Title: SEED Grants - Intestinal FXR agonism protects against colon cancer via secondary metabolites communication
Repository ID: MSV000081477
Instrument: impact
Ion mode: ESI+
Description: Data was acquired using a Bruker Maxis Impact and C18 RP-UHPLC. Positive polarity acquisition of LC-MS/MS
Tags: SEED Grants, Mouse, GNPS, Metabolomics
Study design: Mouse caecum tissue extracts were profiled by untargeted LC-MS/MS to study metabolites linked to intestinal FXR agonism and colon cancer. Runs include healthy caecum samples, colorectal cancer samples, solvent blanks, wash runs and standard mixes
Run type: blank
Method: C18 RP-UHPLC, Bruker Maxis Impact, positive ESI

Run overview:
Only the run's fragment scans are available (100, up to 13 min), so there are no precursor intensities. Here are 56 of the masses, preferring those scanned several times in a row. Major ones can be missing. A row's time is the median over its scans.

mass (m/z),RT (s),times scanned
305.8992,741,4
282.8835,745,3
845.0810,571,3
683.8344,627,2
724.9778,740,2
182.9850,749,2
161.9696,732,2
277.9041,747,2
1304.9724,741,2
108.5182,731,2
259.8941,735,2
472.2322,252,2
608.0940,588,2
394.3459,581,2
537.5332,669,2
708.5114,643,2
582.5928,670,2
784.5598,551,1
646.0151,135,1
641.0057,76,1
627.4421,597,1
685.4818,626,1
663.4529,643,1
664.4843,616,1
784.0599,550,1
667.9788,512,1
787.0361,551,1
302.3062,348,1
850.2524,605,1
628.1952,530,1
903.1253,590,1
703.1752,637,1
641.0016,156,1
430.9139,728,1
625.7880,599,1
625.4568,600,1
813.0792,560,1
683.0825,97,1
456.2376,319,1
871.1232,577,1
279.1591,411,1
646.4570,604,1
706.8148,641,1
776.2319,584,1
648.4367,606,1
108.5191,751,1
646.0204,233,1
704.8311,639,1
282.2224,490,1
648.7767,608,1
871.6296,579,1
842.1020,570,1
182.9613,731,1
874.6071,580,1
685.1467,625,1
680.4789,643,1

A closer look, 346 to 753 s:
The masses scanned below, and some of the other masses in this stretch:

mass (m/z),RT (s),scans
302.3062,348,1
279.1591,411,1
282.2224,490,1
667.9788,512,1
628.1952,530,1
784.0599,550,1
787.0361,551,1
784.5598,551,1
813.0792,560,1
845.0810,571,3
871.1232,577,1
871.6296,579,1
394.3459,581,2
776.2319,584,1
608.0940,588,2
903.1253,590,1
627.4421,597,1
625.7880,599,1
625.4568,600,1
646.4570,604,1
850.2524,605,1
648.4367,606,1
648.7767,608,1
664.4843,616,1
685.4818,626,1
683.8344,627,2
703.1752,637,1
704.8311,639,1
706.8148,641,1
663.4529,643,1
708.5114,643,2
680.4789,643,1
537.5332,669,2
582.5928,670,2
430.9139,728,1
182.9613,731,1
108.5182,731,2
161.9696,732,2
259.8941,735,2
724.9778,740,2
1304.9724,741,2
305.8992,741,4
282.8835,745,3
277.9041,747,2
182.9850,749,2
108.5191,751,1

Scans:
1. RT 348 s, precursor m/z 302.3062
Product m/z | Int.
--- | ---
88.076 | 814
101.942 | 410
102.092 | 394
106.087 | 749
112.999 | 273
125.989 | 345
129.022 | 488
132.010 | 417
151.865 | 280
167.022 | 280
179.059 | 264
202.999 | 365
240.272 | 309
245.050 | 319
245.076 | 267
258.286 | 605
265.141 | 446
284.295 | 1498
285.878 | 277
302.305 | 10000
Ion formula probably C18H40NO2+.

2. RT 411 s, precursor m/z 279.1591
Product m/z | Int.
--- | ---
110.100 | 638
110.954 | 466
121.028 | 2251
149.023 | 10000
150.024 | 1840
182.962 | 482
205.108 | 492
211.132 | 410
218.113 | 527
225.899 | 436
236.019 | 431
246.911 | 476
Likely formula C16H22O4 ([M+H]+, ion C16H23O4+). Confidence 0.88.
Chance of each structure for C16H22O4 [M+H]+:
- Dibutyl phthalate, CCCCOC(=O)c1ccccc1C(=O)OCCCC, p=0.33
- Diisobutyl phthalate, CC(C)COC(=O)c1ccccc1C(=O)OCC(C)C, p=0.09
- none of these, p=0.58
Peaks:
- 121.028 = C7H5O2+
- 149.023 = C8H5O3+
- 211.132 = C12H19O3+ (C4H4O lost)

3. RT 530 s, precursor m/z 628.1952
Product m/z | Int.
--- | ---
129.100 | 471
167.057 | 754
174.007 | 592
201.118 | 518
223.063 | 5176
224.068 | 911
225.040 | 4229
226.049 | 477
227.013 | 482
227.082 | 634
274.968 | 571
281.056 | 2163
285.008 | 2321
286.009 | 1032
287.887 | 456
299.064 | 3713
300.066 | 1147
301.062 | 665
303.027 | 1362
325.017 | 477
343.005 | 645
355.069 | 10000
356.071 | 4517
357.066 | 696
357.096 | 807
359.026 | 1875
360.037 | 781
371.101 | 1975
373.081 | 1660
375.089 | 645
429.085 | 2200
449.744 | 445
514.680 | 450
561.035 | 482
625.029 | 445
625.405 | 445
Likely siloxane background ion. Confidence 0.95.

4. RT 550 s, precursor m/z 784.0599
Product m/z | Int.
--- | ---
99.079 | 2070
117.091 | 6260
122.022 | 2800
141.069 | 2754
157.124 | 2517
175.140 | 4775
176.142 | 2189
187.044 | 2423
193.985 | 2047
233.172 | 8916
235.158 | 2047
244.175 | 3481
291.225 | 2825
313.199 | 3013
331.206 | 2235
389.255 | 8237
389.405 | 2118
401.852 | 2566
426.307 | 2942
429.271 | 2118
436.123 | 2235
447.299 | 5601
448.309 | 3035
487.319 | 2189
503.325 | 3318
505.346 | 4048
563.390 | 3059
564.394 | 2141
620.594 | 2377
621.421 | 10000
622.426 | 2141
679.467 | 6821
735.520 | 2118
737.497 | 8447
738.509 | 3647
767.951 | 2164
No formula scored well. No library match.

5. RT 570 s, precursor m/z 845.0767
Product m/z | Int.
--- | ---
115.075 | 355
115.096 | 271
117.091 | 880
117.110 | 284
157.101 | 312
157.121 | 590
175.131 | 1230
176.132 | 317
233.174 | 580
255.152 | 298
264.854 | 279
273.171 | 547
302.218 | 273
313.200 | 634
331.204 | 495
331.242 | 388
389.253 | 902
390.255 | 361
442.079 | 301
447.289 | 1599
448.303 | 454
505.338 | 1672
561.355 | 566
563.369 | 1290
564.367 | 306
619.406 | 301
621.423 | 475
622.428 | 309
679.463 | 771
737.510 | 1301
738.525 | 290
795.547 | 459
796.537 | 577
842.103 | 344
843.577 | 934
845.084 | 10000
No formula scored well. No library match.

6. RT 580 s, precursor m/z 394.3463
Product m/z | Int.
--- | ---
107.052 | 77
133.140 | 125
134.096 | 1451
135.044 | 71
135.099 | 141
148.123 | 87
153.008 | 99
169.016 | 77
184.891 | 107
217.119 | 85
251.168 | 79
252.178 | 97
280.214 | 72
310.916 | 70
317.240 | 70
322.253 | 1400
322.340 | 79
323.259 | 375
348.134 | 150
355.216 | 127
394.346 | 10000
[M+H]+ of C28H43N; probably DODPA, CC(C)(C)CC(C)(C)c1ccc(Nc2ccc(C(C)(C)CC(C)(C)C)cc2)cc1 or a near isomer. Confidence 0.74. Class: Benzene and substituted derivatives. This scan alone may not settle the call.
Chance of each structure for C28H43N [M+H]+:
- DODPA, CC(C)(C)CC(C)(C)c1ccc(Nc2ccc(C(C)(C)CC(C)(C)C)cc2)cc1, p=0.43
- CCCCCC(C)(C)c1ccc(Nc2ccc(C(C)(C)CCCCC)cc2)cc1, p=0.09
- CCCC(C)C(C)(C)c1ccc(Nc2ccc(C(C)(C)C(C)CCC)cc2)cc1, p=0.03
- none of these, p=0.45
Peaks:
- 134.096 = C9H12N+
- 322.253 = C23H32N+ (C5H12 lost)
- 394.346 = C28H44N+ precursor

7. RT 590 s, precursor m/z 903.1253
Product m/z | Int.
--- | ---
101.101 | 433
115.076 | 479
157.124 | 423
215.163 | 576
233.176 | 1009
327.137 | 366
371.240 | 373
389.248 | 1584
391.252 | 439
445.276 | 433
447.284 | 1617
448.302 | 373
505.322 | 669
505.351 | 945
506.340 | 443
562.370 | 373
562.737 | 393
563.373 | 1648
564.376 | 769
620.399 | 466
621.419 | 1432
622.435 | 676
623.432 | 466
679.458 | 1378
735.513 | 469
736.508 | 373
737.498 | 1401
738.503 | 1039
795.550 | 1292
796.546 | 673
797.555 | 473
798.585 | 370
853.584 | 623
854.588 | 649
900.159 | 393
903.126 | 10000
No formula scored well. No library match.

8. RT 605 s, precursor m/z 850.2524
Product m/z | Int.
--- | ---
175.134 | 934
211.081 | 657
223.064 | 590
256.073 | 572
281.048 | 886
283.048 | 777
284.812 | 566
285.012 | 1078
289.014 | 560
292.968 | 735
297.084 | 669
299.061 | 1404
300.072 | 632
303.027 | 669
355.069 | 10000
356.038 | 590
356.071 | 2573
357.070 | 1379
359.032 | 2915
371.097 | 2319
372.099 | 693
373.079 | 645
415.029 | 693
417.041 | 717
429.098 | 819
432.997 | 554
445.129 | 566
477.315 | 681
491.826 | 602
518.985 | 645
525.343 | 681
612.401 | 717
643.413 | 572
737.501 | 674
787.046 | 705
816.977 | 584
Likely siloxane background ion. This scan alone may not settle the call. Confidence 0.93.

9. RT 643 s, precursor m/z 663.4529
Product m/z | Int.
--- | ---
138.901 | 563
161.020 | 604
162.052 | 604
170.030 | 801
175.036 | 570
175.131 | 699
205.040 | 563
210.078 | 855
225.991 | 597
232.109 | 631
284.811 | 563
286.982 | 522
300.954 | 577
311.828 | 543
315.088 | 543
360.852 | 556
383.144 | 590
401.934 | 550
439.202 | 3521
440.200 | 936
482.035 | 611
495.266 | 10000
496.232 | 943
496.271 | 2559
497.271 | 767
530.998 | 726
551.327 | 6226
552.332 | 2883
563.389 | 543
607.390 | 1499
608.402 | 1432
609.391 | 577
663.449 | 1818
Likely Tris(2,4-di-tert-butylphenyl)phosphate, CC(C)(C)c1ccc(OP(=O)(Oc2ccc(C(C)(C)C)cc2C(C)(C)C)Oc2ccc(C(C)(C)C)cc2C(C)(C)C)c(C(C)(C)C)c1 (C42H63O4P, [M+H]+). Confidence 0.81. Class: Organic phosphoric acids and derivatives.
Chance of each structure for C42H63O4P [M+H]+:
- Tris(2,4-di-tert-butylphenyl)phosphate, CC(C)(C)c1ccc(OP(=O)(Oc2ccc(C(C)(C)C)cc2C(C)(C)C)Oc2ccc(C(C)(C)C)cc2C(C)(C)C)c(C(C)(C)C)c1, p=0.81
- none of these, p=0.19
Peaks:
- 439.202 = C26H32O4P+
- 495.266 = C30H40O4P+
- 551.327 = C34H48O4P+
- 607.390 = C38H56O4P+ (C4H8 lost)
- 663.449 = C42H64O4P+ precursor

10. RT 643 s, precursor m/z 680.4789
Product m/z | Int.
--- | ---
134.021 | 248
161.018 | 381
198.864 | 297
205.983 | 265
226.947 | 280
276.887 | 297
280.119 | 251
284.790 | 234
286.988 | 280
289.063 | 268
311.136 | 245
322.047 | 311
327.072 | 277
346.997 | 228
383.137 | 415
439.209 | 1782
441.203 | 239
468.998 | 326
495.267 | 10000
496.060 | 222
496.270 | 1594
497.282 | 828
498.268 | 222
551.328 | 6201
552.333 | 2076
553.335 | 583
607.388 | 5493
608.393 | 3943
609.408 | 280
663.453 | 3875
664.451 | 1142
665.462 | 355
Appears at about the same time as scan 9, and together they fit one molecule, C42H63O4P, as [M+H]+ there and [M+NH4]+ here. Likely Tris(2,4-di-tert-butylphenyl)phosphate, CC(C)(C)c1ccc(OP(=O)(Oc2ccc(C(C)(C)C)cc2C(C)(C)C)Oc2ccc(C(C)(C)C)cc2C(C)(C)C)c(C(C)(C)C)c1 (C42H63O4P, [M+NH4]+). Confidence 0.79. Class: Organic phosphoric acids and derivatives.
Chance of each structure for C42H63O4P [M+NH4]+:
- Tris(2,4-di-tert-butylphenyl)phosphate, CC(C)(C)c1ccc(OP(=O)(Oc2ccc(C(C)(C)C)cc2C(C)(C)C)Oc2ccc(C(C)(C)C)cc2C(C)(C)C)c(C(C)(C)C)c1, p=0.79
- none of these, p=0.21
Peaks:
- 495.267 = C30H40O4P+
- 497.282 = C30H42O4P+
- 551.328 = C34H48O4P+
- 607.388 = C38H56O4P+ (C4H11N lost)
- 663.453 = C42H64O4P+ (NH3 lost)
- 664.451 = C41H63NO4P+ (CH4 lost)

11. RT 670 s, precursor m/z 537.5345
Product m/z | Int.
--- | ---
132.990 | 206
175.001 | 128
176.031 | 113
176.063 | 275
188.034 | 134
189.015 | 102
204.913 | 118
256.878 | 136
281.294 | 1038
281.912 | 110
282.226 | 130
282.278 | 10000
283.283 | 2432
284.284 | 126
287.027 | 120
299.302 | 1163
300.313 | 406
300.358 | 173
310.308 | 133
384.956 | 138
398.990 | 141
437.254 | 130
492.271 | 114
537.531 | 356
Likely formula C34H68N2O2 ([M+H]+, ion C34H69N2O2+). This scan alone may not settle the call. Confidence 0.93.
Chance of each structure for C34H68N2O2 [M+H]+:
- N-[2-(hexadecanoylamino)ethyl]hexadecanamide, CCCCCCCCCCCCCCCC(=O)NCCNC(=O)CCCCCCCCCCCCCCC, p=0.45
- none of these, p=0.55
Peaks:
- 281.294 = C18H37N2+
- 282.278 = C18H36NO+
- 537.531 = C34H69N2O2+ precursor

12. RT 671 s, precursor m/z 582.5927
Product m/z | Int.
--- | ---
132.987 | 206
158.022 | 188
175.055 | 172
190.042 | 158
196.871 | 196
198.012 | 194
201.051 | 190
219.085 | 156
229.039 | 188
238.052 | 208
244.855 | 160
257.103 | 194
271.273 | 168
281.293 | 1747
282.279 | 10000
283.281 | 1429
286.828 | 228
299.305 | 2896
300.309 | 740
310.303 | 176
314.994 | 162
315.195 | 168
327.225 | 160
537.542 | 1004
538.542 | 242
[M+NH4]+ of C36H72N2O2; probably N-[2-(hexadecanoylamino)ethyl]octadecanamide, CCCCCCCCCCCCCCCCCC(=O)NCCNC(=O)CCCCCCCCCCCCCCC or a near isomer. Confidence 0.70.
Peaks:
- 281.293 = C18H37N2+
- 282.279 = C18H36NO+
- 299.305 = C18H39N2O+

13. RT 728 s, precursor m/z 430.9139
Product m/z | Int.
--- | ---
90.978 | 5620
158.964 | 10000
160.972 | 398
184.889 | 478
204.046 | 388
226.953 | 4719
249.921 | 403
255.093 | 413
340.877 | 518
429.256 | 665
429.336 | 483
Likely salt cluster ion. Confidence 0.84.

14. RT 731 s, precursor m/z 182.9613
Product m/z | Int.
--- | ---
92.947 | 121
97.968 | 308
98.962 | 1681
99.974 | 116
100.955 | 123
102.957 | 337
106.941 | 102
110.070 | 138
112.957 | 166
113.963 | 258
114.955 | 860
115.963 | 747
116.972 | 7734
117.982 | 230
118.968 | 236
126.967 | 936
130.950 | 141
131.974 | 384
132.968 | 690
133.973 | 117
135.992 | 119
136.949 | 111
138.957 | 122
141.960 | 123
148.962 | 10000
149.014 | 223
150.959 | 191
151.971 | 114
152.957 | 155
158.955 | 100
Likely inorganic or metal-containing ion. Confidence 0.80.

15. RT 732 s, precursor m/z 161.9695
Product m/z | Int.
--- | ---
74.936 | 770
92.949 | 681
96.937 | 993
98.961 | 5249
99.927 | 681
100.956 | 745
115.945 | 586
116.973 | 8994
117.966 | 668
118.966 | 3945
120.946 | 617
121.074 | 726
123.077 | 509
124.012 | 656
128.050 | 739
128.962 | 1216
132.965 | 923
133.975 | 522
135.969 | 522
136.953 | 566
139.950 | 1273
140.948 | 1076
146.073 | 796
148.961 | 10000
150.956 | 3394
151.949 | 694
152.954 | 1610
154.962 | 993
Likely inorganic or metal-containing ion. Confidence 0.80.

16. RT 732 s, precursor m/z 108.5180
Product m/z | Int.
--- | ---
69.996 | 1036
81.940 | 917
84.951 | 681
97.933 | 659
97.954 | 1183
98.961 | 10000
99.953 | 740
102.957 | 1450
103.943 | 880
Likely inorganic or metal-containing ion. Confidence 0.80.

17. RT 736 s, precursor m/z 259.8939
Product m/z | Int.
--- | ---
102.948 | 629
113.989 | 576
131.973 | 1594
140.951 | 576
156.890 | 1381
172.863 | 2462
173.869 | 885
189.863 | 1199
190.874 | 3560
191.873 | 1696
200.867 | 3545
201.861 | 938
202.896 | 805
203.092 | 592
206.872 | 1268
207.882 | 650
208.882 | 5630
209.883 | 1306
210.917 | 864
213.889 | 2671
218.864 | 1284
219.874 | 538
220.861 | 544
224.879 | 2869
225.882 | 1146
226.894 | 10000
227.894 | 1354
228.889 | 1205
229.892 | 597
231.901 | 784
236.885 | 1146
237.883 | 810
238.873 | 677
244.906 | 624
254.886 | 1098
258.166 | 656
Likely inorganic or metal-containing ion. Confidence 0.80.

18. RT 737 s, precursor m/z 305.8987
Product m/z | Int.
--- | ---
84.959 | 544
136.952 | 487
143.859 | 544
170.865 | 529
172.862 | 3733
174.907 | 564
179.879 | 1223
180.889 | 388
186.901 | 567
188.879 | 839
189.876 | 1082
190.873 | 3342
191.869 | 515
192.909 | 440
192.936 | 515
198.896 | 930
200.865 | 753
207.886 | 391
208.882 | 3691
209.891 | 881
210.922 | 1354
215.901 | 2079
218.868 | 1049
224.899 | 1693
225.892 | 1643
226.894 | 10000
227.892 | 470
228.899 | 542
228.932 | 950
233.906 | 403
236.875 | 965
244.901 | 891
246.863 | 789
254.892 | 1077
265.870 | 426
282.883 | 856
Likely inorganic or metal-containing ion. Confidence 0.80.

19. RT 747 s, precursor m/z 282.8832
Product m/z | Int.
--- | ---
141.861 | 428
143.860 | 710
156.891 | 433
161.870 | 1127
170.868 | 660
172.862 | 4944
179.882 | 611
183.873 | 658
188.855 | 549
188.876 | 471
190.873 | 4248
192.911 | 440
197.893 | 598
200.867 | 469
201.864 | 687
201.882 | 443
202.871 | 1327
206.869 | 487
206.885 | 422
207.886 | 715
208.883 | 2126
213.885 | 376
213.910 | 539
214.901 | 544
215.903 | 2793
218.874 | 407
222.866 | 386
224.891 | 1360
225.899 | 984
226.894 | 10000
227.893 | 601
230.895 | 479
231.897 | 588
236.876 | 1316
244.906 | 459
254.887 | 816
Likely inorganic or metal-containing ion. Confidence 0.80.

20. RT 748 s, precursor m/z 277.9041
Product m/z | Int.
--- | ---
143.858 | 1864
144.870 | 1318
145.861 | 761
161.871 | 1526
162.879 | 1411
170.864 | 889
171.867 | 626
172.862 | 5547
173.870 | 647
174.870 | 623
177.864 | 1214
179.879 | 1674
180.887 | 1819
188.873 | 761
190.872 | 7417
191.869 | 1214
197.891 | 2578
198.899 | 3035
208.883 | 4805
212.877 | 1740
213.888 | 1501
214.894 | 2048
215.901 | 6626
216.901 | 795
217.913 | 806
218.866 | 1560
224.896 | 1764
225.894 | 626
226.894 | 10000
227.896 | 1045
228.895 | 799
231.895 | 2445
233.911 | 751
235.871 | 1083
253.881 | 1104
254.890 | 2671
Likely inorganic or metal-containing ion. Confidence 0.80.

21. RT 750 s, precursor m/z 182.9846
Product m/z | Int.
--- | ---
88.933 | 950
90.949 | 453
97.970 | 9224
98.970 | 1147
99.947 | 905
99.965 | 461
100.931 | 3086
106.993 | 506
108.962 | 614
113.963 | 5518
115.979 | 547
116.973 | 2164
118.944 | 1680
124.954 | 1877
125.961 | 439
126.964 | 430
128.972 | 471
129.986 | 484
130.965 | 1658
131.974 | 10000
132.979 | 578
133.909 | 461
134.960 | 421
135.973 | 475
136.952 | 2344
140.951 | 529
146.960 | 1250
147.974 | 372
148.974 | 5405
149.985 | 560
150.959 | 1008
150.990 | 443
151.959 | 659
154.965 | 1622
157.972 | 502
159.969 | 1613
Likely inorganic or metal-containing ion. Confidence 0.80.

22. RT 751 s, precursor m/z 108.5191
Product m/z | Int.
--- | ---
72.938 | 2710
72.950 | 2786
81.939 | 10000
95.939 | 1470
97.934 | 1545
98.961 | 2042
Likely inorganic or metal-containing ion. This scan alone may not settle the call. Confidence 0.77.

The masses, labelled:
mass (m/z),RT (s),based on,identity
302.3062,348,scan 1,tentatively C18H40NO2+
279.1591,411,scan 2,probably C16H22O4 [M+H]+
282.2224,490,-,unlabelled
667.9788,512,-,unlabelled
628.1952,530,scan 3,probably a siloxane background ion
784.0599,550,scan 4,unlabelled
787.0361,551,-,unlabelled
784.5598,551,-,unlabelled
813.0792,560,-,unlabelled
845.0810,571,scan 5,unlabelled
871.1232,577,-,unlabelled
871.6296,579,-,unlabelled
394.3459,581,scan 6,"likely DODPA or an isomer, C28H43N [M+H]+, usually a lab contaminant"
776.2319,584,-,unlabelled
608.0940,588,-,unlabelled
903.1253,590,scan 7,unlabelled
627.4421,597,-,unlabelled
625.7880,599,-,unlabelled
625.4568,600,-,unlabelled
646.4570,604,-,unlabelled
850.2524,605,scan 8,probably a siloxane background ion
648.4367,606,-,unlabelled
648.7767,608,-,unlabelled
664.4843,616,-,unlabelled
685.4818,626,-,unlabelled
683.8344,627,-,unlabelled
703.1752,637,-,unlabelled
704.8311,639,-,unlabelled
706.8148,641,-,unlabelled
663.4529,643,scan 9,"likely Tris(2,4-di-tert-butylphenyl)phosphate, C42H63O4P [M+H]+, usually a lab contaminant"
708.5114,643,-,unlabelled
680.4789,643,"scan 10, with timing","probably [M+NH4]+ of the molecule that gives 663.4529 (likely Tris(2,4-di-tert-butylphenyl)phosphate), usually a lab contaminant"
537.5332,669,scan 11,probably C34H68N2O2 [M+H]+
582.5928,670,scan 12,"likely N-[2-(hexadecanoylamino)ethyl]octadecanamide or an isomer, C36H72N2O2 [M+NH4]+, usually a lab contaminant"
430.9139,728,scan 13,probably a salt cluster ion
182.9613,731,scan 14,probably an inorganic or metal-containing ion
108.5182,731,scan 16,probably an inorganic or metal-containing ion
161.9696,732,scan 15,probably an inorganic or metal-containing ion
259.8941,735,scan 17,probably an inorganic or metal-containing ion
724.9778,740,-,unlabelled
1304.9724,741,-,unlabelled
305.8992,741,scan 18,probably an inorganic or metal-containing ion
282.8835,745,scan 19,probably an inorganic or metal-containing ion
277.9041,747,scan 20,probably an inorganic or metal-containing ion
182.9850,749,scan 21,probably an inorganic or metal-containing ion
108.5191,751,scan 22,probably an inorganic or metal-containing ion

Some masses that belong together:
- At 643 s, 2 masses probably come from one molecule, likely Tris(2,4-di-tert-butylphenyl)phosphate (C42H63O4P), usually a lab contaminant: 663.4529 [M+H]+ and 680.4789 [M+NH4]+.